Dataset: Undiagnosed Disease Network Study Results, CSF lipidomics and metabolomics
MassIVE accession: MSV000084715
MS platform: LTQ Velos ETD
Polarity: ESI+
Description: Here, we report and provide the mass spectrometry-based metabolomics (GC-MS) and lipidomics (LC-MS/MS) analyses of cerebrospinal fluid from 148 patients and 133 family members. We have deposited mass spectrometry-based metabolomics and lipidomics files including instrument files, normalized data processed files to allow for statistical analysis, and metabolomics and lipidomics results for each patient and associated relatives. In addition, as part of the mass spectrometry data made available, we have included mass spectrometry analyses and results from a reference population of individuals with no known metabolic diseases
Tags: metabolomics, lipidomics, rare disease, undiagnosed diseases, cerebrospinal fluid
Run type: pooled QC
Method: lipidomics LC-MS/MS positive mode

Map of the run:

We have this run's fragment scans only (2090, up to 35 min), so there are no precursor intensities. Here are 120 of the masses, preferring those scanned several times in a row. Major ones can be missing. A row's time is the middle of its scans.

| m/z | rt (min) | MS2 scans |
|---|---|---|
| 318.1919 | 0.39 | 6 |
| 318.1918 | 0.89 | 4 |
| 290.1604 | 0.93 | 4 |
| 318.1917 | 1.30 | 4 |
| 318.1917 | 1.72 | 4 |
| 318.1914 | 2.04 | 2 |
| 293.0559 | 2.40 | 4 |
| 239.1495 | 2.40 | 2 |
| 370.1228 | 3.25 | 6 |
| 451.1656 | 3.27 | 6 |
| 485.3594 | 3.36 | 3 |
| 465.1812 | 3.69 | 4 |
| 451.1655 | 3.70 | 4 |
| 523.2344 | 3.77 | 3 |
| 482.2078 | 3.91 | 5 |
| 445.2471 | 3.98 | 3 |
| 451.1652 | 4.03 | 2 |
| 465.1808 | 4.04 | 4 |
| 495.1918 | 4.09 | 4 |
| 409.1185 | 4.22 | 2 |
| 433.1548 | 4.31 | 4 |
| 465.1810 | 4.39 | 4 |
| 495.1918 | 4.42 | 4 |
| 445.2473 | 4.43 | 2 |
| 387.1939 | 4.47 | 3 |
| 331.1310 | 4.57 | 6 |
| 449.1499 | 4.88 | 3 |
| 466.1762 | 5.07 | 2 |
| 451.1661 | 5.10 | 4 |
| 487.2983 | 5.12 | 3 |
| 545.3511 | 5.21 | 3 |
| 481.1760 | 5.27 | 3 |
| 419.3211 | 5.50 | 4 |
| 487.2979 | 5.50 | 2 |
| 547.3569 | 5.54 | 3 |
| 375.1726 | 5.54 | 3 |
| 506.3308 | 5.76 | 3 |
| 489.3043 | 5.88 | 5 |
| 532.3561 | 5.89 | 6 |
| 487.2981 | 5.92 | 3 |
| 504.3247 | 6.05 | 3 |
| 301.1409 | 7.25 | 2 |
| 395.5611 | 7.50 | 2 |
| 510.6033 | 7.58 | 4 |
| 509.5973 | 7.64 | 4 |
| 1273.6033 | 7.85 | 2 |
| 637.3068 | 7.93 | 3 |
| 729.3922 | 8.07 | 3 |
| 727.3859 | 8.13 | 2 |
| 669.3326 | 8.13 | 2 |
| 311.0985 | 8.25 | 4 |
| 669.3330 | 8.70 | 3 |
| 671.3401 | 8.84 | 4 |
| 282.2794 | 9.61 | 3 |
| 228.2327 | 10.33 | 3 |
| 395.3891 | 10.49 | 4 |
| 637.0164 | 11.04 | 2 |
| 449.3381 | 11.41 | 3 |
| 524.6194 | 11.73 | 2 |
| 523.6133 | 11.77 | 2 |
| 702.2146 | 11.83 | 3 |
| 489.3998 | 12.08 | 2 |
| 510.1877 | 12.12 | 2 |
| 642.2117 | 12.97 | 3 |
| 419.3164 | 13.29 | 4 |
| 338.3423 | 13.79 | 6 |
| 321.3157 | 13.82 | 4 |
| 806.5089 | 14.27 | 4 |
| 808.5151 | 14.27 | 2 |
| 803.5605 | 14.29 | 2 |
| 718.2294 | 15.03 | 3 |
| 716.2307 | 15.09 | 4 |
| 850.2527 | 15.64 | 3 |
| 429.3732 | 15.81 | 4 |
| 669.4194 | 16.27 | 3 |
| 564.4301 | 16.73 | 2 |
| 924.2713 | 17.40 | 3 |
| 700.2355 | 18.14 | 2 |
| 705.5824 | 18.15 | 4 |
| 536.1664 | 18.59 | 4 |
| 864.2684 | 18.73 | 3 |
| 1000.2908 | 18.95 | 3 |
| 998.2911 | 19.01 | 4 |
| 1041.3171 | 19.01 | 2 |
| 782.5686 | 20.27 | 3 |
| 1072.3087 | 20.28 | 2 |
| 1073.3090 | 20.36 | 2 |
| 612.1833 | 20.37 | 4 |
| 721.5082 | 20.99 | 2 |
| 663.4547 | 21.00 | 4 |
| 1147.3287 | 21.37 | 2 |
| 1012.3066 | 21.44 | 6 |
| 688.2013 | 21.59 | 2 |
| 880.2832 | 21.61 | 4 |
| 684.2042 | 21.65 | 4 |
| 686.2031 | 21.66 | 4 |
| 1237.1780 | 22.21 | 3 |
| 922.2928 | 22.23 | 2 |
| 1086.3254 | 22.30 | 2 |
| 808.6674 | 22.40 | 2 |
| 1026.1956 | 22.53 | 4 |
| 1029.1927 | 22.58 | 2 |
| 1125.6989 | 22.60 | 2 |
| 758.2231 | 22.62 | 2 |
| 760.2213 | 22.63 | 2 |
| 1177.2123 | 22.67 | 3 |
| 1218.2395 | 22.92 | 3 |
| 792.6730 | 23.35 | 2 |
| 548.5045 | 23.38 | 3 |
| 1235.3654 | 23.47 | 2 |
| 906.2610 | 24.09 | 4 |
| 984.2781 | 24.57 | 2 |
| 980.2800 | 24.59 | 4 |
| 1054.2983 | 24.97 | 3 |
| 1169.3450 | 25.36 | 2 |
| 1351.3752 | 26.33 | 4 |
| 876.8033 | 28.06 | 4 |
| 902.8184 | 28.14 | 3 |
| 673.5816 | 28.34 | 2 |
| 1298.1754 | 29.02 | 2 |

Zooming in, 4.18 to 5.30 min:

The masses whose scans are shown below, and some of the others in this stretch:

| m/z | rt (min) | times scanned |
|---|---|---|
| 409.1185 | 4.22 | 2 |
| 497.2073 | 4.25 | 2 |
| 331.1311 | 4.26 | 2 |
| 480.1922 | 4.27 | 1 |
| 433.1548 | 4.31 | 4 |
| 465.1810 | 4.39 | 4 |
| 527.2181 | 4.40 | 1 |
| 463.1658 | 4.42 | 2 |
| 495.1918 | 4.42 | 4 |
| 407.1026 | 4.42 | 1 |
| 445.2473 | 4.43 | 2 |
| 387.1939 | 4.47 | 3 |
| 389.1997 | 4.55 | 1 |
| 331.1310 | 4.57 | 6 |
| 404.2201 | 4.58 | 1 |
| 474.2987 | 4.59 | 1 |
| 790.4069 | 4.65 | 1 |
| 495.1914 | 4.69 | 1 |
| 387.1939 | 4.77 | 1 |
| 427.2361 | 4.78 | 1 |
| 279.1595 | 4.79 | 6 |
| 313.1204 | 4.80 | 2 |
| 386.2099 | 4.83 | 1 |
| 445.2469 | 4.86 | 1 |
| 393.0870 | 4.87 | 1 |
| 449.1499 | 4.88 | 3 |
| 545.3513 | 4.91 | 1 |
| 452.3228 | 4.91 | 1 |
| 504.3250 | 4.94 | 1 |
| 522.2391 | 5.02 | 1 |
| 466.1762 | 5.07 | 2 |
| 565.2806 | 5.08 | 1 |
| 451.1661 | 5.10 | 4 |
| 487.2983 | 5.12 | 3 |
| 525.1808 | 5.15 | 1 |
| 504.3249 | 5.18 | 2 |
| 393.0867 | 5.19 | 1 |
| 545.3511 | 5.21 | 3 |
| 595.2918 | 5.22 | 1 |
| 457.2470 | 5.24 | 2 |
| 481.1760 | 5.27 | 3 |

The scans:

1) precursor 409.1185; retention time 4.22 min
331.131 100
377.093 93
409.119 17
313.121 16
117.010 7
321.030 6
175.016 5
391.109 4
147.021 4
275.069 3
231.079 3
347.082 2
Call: Likely metal adduct ion.

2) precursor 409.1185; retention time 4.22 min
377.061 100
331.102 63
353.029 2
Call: Likely metal adduct ion. A better scan would help confirm this.

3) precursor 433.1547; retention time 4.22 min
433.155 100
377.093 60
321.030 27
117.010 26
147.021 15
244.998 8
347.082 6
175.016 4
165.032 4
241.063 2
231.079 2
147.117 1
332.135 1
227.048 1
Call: Ion formula probably C19H31O7P2+.
Assigned peaks:
  433.155: C19H31O7P2+ precursor
  377.093: C15H23O7P2+ (C4H8 lost)
  347.082: C14H21O6P2+ (C5H10O lost)
  321.030: C11H15O7P2+
  244.998: C5H11O7P2+
  175.016: C6H8O4P+
  165.032: C5H10O4P+
  147.021: C5H8O3P+
Possible structures for C19H30O7P2 [M+H]+ (probability):
  0.16 CC(C)(C)c1ccc(OP2(=O)OCC3(COP(=O)(O)C3)CO2)c(C(C)(C)C)c1 (in silico)
  0.84 none of these

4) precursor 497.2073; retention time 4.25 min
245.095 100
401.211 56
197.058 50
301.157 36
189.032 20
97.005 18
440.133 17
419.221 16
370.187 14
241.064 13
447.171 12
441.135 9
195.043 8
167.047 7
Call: Ion formula probably C21H39O9P2+.
Assigned peaks:
  447.171: C20H33O7P2+
  401.211: C20H34O6P+ (CH5O3P lost)
  301.157: C15H26O4P+
  245.095: C11H18O4P+
  241.064: C11H14O4P+
  197.058: C6H14O5P+
  195.043: C6H12O5P+
  189.032: C7H10O4P+
  167.047: C5H12O4P+
  97.005: CH6O3P+

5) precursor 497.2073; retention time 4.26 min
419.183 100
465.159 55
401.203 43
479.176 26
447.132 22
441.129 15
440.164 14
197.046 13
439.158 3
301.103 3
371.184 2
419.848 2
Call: Likely CCC(=O)Nc1cccc(Oc2nc(Nc3ccc(N4CCN(C)CC4)cc3OC)ncc2Cl)c1 (C25H29ClN6O3, [M+H]+). A better scan would help confirm this.
Assigned peaks:
  465.159: C24H24ClN5O3+•
  419.183: C22H23N6O3+ (C3H7Cl lost)
Possible structures for C25H29ClN6O3 [M+H]+ (probability):
  0.74 CCC(=O)Nc1cccc(Oc2nc(Nc3ccc(N4CCN(C)CC4)cc3OC)ncc2Cl)c1
  0.26 none of these

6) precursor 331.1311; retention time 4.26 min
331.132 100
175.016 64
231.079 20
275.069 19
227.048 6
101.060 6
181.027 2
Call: Ion formula probably C15H24O6P+.
Assigned peaks:
  331.132: C15H24O6P+ precursor
  275.069: C11H16O6P+ (C4H8 lost)
  231.079: C10H16O4P+
  227.048: C10H12O4P+
  175.016: C6H8O4P+
  101.060: C5H9O2+
Possible structures for C15H23O6P [M+H]+ (probability):
  0.15 CCCCOP(=O)(OCC1(CO)COC1)Oc1ccccc1 (in silico)
  0.85 none of these

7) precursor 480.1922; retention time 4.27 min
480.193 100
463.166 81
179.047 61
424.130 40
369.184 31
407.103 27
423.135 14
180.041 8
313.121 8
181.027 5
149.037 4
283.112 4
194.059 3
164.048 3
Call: Neutral losses: NH3 to 463.166, C4H8 to 424.130.

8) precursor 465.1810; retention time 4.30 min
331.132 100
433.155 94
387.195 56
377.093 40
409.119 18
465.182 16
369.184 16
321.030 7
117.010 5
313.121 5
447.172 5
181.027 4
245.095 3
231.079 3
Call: Neutral losses: CH4O to 433.155, C4H8 to 409.119. Tentative formulas, best first: C20H35O8P2+, score 0.79. The first would be C20H34O8P2 as [M+H]+. Under C20H35O8P2+: fragment formulas: 447.172 C20H33O7P2+, 433.155 C19H31O7P2+, 409.119 C16H27O8P2+, 377.093 C15H23O7P2+, 369.184 C19H30O5P+, 321.030 C11H15O7P2+, 313.121 C15H22O5P+, 181.027 C5H10O5P+.

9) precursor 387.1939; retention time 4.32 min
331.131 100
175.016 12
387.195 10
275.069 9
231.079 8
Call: Neutral losses: C4H8 to 331.131. Tentative formulas, best first: C19H32O6P+, score 0.58. Under C19H32O6P+: fragments: 331.131 C15H24O6P+, 275.069 C11H16O6P+, 231.079 C10H16O4P+, 175.016 C6H8O4P+.

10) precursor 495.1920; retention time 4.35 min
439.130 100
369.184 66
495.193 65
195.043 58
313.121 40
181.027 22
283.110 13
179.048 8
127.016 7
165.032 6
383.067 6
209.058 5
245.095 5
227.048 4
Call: Neutral losses: C4H8 to 439.130. Tentative formulas, best first: C21H37O9P2+, score 0.83. The first would be C21H36O9P2 as [M+H]+. Under C21H37O9P2+: assigned product ions: 439.130 C17H29O9P2+, 383.067 C13H21O9P2+, 369.184 C19H30O5P+, 313.121 C15H22O5P+, 283.110 C14H20O4P+, 245.095 C11H18O4P+, 227.048 C10H12O4P+, 209.058 C7H14O5P+, 195.043 C6H12O5P+, 181.027 C5H10O5P+, 179.048 C6H12O4P+, 165.032 C5H10O4P+, 127.016 C2H8O4P+.

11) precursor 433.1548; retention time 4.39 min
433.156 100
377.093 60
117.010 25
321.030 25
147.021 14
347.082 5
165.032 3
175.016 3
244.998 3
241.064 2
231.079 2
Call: Ion formula probably C19H31O7P2+.
Assigned peaks:
  433.156: C19H31O7P2+ precursor
  377.093: C15H23O7P2+ (C4H8 lost)
  347.082: C14H21O6P2+ (C5H10O lost)
  321.030: C11H15O7P2+
  244.998: C5H11O7P2+
  175.016: C6H8O4P+
  165.032: C5H10O4P+
  147.021: C5H8O3P+
Possible structures for C19H30O7P2 [M+H]+ (probability):
  0.16 CC(C)(C)c1ccc(OP2(=O)OCC3(COP(=O)(O)C3)CO2)c(C(C)(C)C)c1 (in silico)
  0.84 none of these

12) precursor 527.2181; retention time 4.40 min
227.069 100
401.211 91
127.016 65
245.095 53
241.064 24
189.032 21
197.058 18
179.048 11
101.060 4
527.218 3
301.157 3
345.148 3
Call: Likely formula C22H40O10P2 ([M+H]+, ion C22H41O10P2+).
Assigned peaks:
  527.218: C22H41O10P2+ precursor
  401.211: C20H34O6P+
  245.095: C11H18O4P+
  241.064: C11H14O4P+
  227.069: C7H16O6P+
  197.058: C6H14O5P+
  189.032: C7H10O4P+
  179.048: C6H12O4P+
  127.016: C2H8O4P+
Possible structures for C22H40O10P2 [M+H]+ (probability):
  0.14 COP(=O)(OC)OCC(CO)(CO)COP(=O)(OC)Oc1ccc(C(C)(C)C)cc1C(C)(C)C (in silico)
  0.86 none of these

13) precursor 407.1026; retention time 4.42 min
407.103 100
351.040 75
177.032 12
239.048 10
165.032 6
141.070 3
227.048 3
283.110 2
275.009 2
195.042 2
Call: Ion formula probably C16H25O8P2+.
Assigned peaks:
  407.103: C16H25O8P2+ precursor
  351.040: C12H17O8P2+ (C4H8 lost)
  239.048: C11H12O4P+
  177.032: C6H10O4P+
  165.032: C5H10O4P+
  141.070: C11H9+
Possible structures for C16H24O8P2 [M+H]+ (probability):
  0.14 COP1(=O)OCC2(CO1)COP(=O)(Oc1ccc(C(C)(C)C)cc1)OC2 (in silico)
  0.86 none of these

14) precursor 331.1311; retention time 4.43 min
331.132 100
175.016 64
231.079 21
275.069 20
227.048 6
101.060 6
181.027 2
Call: Ion formula probably C15H24O6P+.
Assigned peaks:
  331.132: C15H24O6P+ precursor
  275.069: C11H16O6P+ (C4H8 lost)
  231.079: C10H16O4P+
  227.048: C10H12O4P+
  175.016: C6H8O4P+
  101.060: C5H9O2+
Possible structures for C15H23O6P [M+H]+ (probability):
  0.15 CCCCOP(=O)(OCC1(CO)COC1)Oc1ccccc1 (in silico)
  0.85 none of these

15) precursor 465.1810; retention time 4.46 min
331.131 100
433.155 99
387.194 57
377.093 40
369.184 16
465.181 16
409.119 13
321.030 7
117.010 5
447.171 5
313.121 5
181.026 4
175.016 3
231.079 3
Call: Neutral losses: CH4O to 433.155, C4H8 to 409.119. Tentative formulas, best first: C20H35O8P2+, score 0.81. The first would be C20H34O8P2 as [M+H]+. Under C20H35O8P2+: assigned product ions: 447.171 C20H33O7P2+, 433.155 C19H31O7P2+, 409.119 C16H27O8P2+, 377.093 C15H23O7P2+, 369.184 C19H30O5P+, 321.030 C11H15O7P2+, 313.121 C15H22O5P+, 181.026 C5H10O5P+.

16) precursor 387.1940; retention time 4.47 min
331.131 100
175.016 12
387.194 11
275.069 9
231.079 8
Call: Neutral losses: C4H8 to 331.131. Tentative formulas, best first: C19H32O6P+, score 0.53. Under C19H32O6P+: peaks explained: 331.131 C15H24O6P+, 275.069 C11H16O6P+, 231.079 C10H16O4P+, 175.016 C6H8O4P+.

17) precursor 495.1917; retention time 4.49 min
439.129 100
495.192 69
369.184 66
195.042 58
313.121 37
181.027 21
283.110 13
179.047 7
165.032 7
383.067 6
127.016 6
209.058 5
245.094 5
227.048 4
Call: Neutral losses: C4H8 to 439.129. Tentative formulas, best first: C21H37O9P2+, score 0.84. The first would be C21H36O9P2 as [M+H]+. Under C21H37O9P2+: peaks explained: 439.129 C17H29O9P2+, 383.067 C13H21O9P2+, 369.184 C19H30O5P+, 313.121 C15H22O5P+, 283.110 C14H20O4P+, 245.094 C11H18O4P+, 227.048 C10H12O4P+, 209.058 C7H14O5P+, 195.042 C6H12O5P+, 181.027 C5H10O5P+, 179.047 C6H12O4P+, 165.032 C5H10O4P+, 127.016 C2H8O4P+.

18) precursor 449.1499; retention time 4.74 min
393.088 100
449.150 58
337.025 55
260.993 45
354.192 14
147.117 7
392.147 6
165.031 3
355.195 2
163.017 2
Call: Neutral losses: C4H8 to 393.088. Fragments with one fitting formula: 147.117 C11H15+.

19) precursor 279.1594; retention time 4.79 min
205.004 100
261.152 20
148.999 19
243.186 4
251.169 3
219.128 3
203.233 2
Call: Ion formula C16H23O4+; adduct and structure open. A better scan would help confirm this. Much of the strong signal is not assigned to this ion.

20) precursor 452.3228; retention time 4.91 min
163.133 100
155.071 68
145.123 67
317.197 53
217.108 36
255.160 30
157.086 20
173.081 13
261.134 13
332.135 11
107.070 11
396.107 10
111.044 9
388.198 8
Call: Likely Bis[2-(2-butoxyethoxy)ethyl] hexandioate, CCCCOCCOCCOC(=O)CCCCC(=O)OCCOCCOCCCC (C22H42O8, [M+NH4]+).
Assigned peaks:
  217.108: C10H17O5+
  173.081: C8H13O4+
  163.133: C8H19O3+ (piece *OCCOCCOCCCC)
  157.086: C8H13O3+
  155.071: C8H11O3+
  145.123: C8H17O2+ (piece *CCOCCOCCCC)
  111.044: C6H7O2+
  107.070: C4H11O3+
Possible structures for C22H42O8 [M+NH4]+ (probability):
  0.72 Bis[2-(2-butoxyethoxy)ethyl] hexandioate, CCCCOCCOCCOC(=O)CCCCC(=O)OCCOCCOCCCC
  0.07 bis[2-[2-(2-methylpropoxy)ethoxy]ethyl] hexanedioate, CC(C)COCCOCCOC(=O)CCCCC(=O)OCCOCCOCC(C)C
  0.03 bis[2-(2-butoxyethoxy)ethyl] 3-methylpentanedioate, CCCCOCCOCCOC(=O)CC(C)CC(=O)OCCOCCOCCCC
  0.18 none of these

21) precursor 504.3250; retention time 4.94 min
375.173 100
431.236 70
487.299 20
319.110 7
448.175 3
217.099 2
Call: Ion formula probably C29H47NO4P+.
Assigned peaks:
  487.299: C29H44O4P+ (NH3 lost)
  431.236: C25H36O4P+ (C4H11N lost)
  375.173: C21H28O4P+
  319.110: C17H20O4P+
Possible structures for C29H43O4P [M+NH4]+ (probability):
  0.47 CC(C)(C)c1cc2c(c(C(C)(C)C)c1)OP(=O)(O)Oc1c(cc(C(C)(C)C)cc1C(C)(C)C)C2
  0.53 none of these

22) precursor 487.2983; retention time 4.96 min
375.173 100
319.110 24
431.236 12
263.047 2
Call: [M+H]+ of C29H43O4P; best candidate, uncertain: CC(C)(C)c1cc2c(c(C(C)(C)C)c1)OP(=O)(O)Oc1c(cc(C(C)(C)C)cc1C(C)(C)C)C2.
Assigned peaks:
  431.236: C25H36O4P+ (C4H8 lost)
  375.173: C21H28O4P+
  319.110: C17H20O4P+
Possible structures for C29H43O4P [M+H]+ (probability):
  0.54 CC(C)(C)c1cc2c(c(C(C)(C)C)c1)OP(=O)(O)Oc1c(cc(C(C)(C)C)cc1C(C)(C)C)C2
  0.04 CC(C)(C)c1ccc2c(C(C)(C)C)c1Cc1c(C(C)(C)C)ccc(c1C(C)(C)C)OP(=O)(O)O2
  0.04 COP1(=O)Oc2c(cc(C(C)(C)C)cc2C(C)(C)C)-c2cc(C(C)(C)C)cc(C(C)(C)C)c2O1
  0.04 CC(C)(C)c1cc2c(c(C(C)(C)C)c1)Cc1c(cc(C(C)(C)C)cc1C(C)(C)C)OP(=O)(O)O2
  0.34 none of these

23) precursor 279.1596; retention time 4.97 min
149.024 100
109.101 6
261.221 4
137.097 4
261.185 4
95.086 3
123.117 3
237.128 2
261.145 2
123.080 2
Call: Likely formula C16H22O4 ([M+H]+, ion C16H23O4+). Class: Benzene and substituted derivatives.
Assigned peaks:
  149.024: C8H5O3+
  137.097: C9H13O+
  109.101: C8H13+

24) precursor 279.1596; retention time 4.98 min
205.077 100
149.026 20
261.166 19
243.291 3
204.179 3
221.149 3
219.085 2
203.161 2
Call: Ion formula C16H23O4+; adduct and structure open. A better scan would help confirm this. Much of the strong signal is not assigned to this ion.

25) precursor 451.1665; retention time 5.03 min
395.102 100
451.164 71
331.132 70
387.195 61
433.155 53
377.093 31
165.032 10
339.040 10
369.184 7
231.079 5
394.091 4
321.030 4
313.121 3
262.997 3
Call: Neutral losses: H2O to 433.155. Tentative formulas, best first: C19H33O8P2+, score 0.19.

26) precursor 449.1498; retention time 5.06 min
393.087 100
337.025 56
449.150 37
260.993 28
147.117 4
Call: Neutral losses: C4H8 to 393.087. Tentative formulas, best first: C19H31O8P2+, score 0.45; C24H27NaO5P+, score 0.09.

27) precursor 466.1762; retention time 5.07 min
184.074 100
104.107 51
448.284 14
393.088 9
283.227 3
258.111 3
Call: Fragments with one fitting formula: 104.107 C5H14NO+. Tentative formulas, best first: C19H34NO8P2+, score 0.21; C24H30NNaO5P+, score 0.08.

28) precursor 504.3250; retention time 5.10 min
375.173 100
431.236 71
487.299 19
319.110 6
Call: Comes out with scan 22, and together they fit one molecule, C29H43O4P, as [M+H]+ there and [M+NH4]+ here. The ion is then C29H47NO4P+.
Assigned peaks:
  487.299: C29H44O4P+ (NH3 lost)
  431.236: C25H36O4P+ (C4H11N lost)
  375.173: C21H28O4P+
  319.110: C17H20O4P+
Possible structures for C29H43O4P [M+NH4]+ (probability):
  0.47 CC(C)(C)c1cc2c(c(C(C)(C)C)c1)OP(=O)(O)Oc1c(cc(C(C)(C)C)cc1C(C)(C)C)C2
  0.53 none of these

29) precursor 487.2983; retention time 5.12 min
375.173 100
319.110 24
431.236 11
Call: [M+H]+ of C29H43O4P; best candidate, uncertain: CC(C)(C)c1cc2c(c(C(C)(C)C)c1)OP(=O)(O)Oc1c(cc(C(C)(C)C)cc1C(C)(C)C)C2.
Assigned peaks:
  431.236: C25H36O4P+ (C4H8 lost)
  375.173: C21H28O4P+
  319.110: C17H20O4P+
Possible structures for C29H43O4P [M+H]+ (probability):
  0.54 CC(C)(C)c1cc2c(c(C(C)(C)C)c1)OP(=O)(O)Oc1c(cc(C(C)(C)C)cc1C(C)(C)C)C2
  0.04 CC(C)(C)c1ccc2c(C(C)(C)C)c1Cc1c(C(C)(C)C)ccc(c1C(C)(C)C)OP(=O)(O)O2
  0.04 COP1(=O)Oc2c(cc(C(C)(C)C)cc2C(C)(C)C)-c2cc(C(C)(C)C)cc(C(C)(C)C)c2O1
  0.04 CC(C)(C)c1cc2c(c(C(C)(C)C)c1)Cc1c(cc(C(C)(C)C)cc1C(C)(C)C)OP(=O)(O)O2
  0.34 none of these

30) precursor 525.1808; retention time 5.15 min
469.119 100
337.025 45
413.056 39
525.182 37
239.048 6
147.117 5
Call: Ion formula probably C25H35O8P2+.
Assigned peaks:
  525.182: C25H35O8P2+ precursor
  469.119: C21H27O8P2+ (C4H8 lost)
  413.056: C17H19O8P2+
  337.025: C11H15O8P2+
  239.048: C11H12O4P+
  147.117: C11H15+
Possible structures for C25H34O8P2 [M+H]+ (probability):
  0.13 CC(C)(C)c1ccc(OP2(=O)OCC3(COP(=O)(Oc4ccccc4)OC3)CO2)c(C(C)(C)C)c1 (in silico)
  0.87 none of these

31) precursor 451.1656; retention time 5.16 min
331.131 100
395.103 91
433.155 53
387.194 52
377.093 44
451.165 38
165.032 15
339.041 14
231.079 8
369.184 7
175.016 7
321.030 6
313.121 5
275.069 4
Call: Neutral losses: H2O to 433.155, C4H8 to 395.103. Tentative formulas, best first: C19H33O8P2+, score 0.68. The first would be C19H32O8P2 as [M+H]+. Under C19H33O8P2+: fragments: 433.155 C19H31O7P2+, 395.103 C15H25O8P2+, 377.093 C15H23O7P2+, 369.184 C19H30O5P+, 339.041 C11H17O8P2+, 321.030 C11H15O7P2+, 313.121 C15H22O5P+, 231.079 C10H16O4P+, 175.016 C6H8O4P+, 165.032 C5H10O4P+.

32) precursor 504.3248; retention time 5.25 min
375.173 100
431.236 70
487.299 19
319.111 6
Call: This mass peaks at the same time as that of scan 22, and together they fit one molecule, C29H43O4P, as [M+H]+ there and [M+NH4]+ here. That would make the ion C29H47NO4P+.
Assigned peaks:
  487.299: C29H44O4P+ (NH3 lost)
  431.236: C25H36O4P+ (C4H11N lost)
  375.173: C21H28O4P+
  319.111: C17H20O4P+
Possible structures for C29H43O4P [M+NH4]+ (probability):
  0.47 CC(C)(C)c1cc2c(c(C(C)(C)C)c1)OP(=O)(O)Oc1c(cc(C(C)(C)C)cc1C(C)(C)C)C2
  0.53 none of these

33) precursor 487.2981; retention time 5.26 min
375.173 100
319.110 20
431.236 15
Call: [M+H]+ of C29H43O4P; best candidate, uncertain: CC(C)(C)c1cc2c(c(C(C)(C)C)c1)OP(=O)(O)Oc1c(cc(C(C)(C)C)cc1C(C)(C)C)C2. Class: Organic phosphoric acids and derivatives.
Assigned peaks:
  431.236: C25H36O4P+ (C4H8 lost)
  375.173: C21H28O4P+
  319.110: C17H20O4P+
Possible structures for C29H43O4P [M+H]+ (probability):
  0.54 CC(C)(C)c1cc2c(c(C(C)(C)C)c1)OP(=O)(O)Oc1c(cc(C(C)(C)C)cc1C(C)(C)C)C2
  0.04 CC(C)(C)c1ccc2c(C(C)(C)C)c1Cc1c(C(C)(C)C)ccc(c1C(C)(C)C)OP(=O)(O)O2
  0.04 COP1(=O)Oc2c(cc(C(C)(C)C)cc2C(C)(C)C)-c2cc(C(C)(C)C)cc(C(C)(C)C)c2O1
  0.04 CC(C)(C)c1cc2c(c(C(C)(C)C)c1)Cc1c(cc(C(C)(C)C)cc1C(C)(C)C)OP(=O)(O)O2
  0.34 none of these

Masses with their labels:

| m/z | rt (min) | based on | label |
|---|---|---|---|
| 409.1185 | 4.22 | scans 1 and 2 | probably a metal adduct ion |
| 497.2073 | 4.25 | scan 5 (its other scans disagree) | likely CCC(=O)Nc1cccc(Oc2nc(Nc3ccc(N4CCN(C)CC4)cc3OC)ncc2Cl)c1, C25H29ClN6O3 [M+H]+ |
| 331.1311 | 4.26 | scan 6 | tentatively C15H24O6P+ |
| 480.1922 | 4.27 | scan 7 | unassigned |
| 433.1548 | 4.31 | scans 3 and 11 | tentatively C19H31O7P2+ |
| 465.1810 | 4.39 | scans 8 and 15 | unassigned |
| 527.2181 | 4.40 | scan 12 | probably C22H40O10P2 [M+H]+ |
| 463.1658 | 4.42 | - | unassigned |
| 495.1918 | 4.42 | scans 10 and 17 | unassigned |
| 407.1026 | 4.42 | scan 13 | tentatively C16H25O8P2+ |
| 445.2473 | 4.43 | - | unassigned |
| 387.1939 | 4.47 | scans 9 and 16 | unassigned |
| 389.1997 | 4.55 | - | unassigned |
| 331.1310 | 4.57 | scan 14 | tentatively C15H24O6P+ |
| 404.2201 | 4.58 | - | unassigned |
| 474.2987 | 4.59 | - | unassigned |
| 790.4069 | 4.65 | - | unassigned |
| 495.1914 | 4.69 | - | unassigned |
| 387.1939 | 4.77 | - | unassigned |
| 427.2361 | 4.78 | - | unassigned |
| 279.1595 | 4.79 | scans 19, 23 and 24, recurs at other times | probably C16H22O4 [M+H]+ (perhaps background, or a peak's tail) |
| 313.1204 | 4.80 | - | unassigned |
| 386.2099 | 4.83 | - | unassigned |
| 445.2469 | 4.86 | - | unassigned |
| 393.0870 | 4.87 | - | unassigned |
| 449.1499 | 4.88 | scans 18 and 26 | unassigned |
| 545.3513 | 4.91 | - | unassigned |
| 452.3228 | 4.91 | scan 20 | likely Bis[2-(2-butoxyethoxy)ethyl] hexandioate, C22H42O8 [M+NH4]+, usually a lab contaminant |
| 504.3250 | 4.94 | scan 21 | tentatively C29H47NO4P+ |
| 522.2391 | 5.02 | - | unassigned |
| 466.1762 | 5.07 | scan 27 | unassigned |
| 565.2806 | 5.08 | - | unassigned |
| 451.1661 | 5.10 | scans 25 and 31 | unassigned |
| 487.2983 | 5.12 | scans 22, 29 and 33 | tentatively CC(C)(C)c1cc2c(c(C(C)(C)C)c1)OP(=O)(O)Oc1c(cc(C(C)(C)C)cc1C(C)(C)C)C2, C29H43O4P [M+H]+, usually a lab contaminant |
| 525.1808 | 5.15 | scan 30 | tentatively C25H35O8P2+ |
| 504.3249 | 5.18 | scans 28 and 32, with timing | probably [M+NH4]+ of the molecule that gives 487.2983 (C29H43O4P), usually a lab contaminant |
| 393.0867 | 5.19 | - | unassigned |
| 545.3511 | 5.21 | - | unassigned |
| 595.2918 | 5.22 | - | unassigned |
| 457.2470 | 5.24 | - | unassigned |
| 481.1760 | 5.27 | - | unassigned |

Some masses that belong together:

- At 5.12 min, 2 masses probably come from one molecule, tentatively CC(C)(C)c1cc2c(c(C(C)(C)C)c1)OP(=O)(O)Oc1c(cc(C(C)(C)C)cc1C(C)(C)C)C2 (C29H43O4P), usually a lab contaminant: 487.2983 [M+H]+ and 504.3249 [M+NH4]+.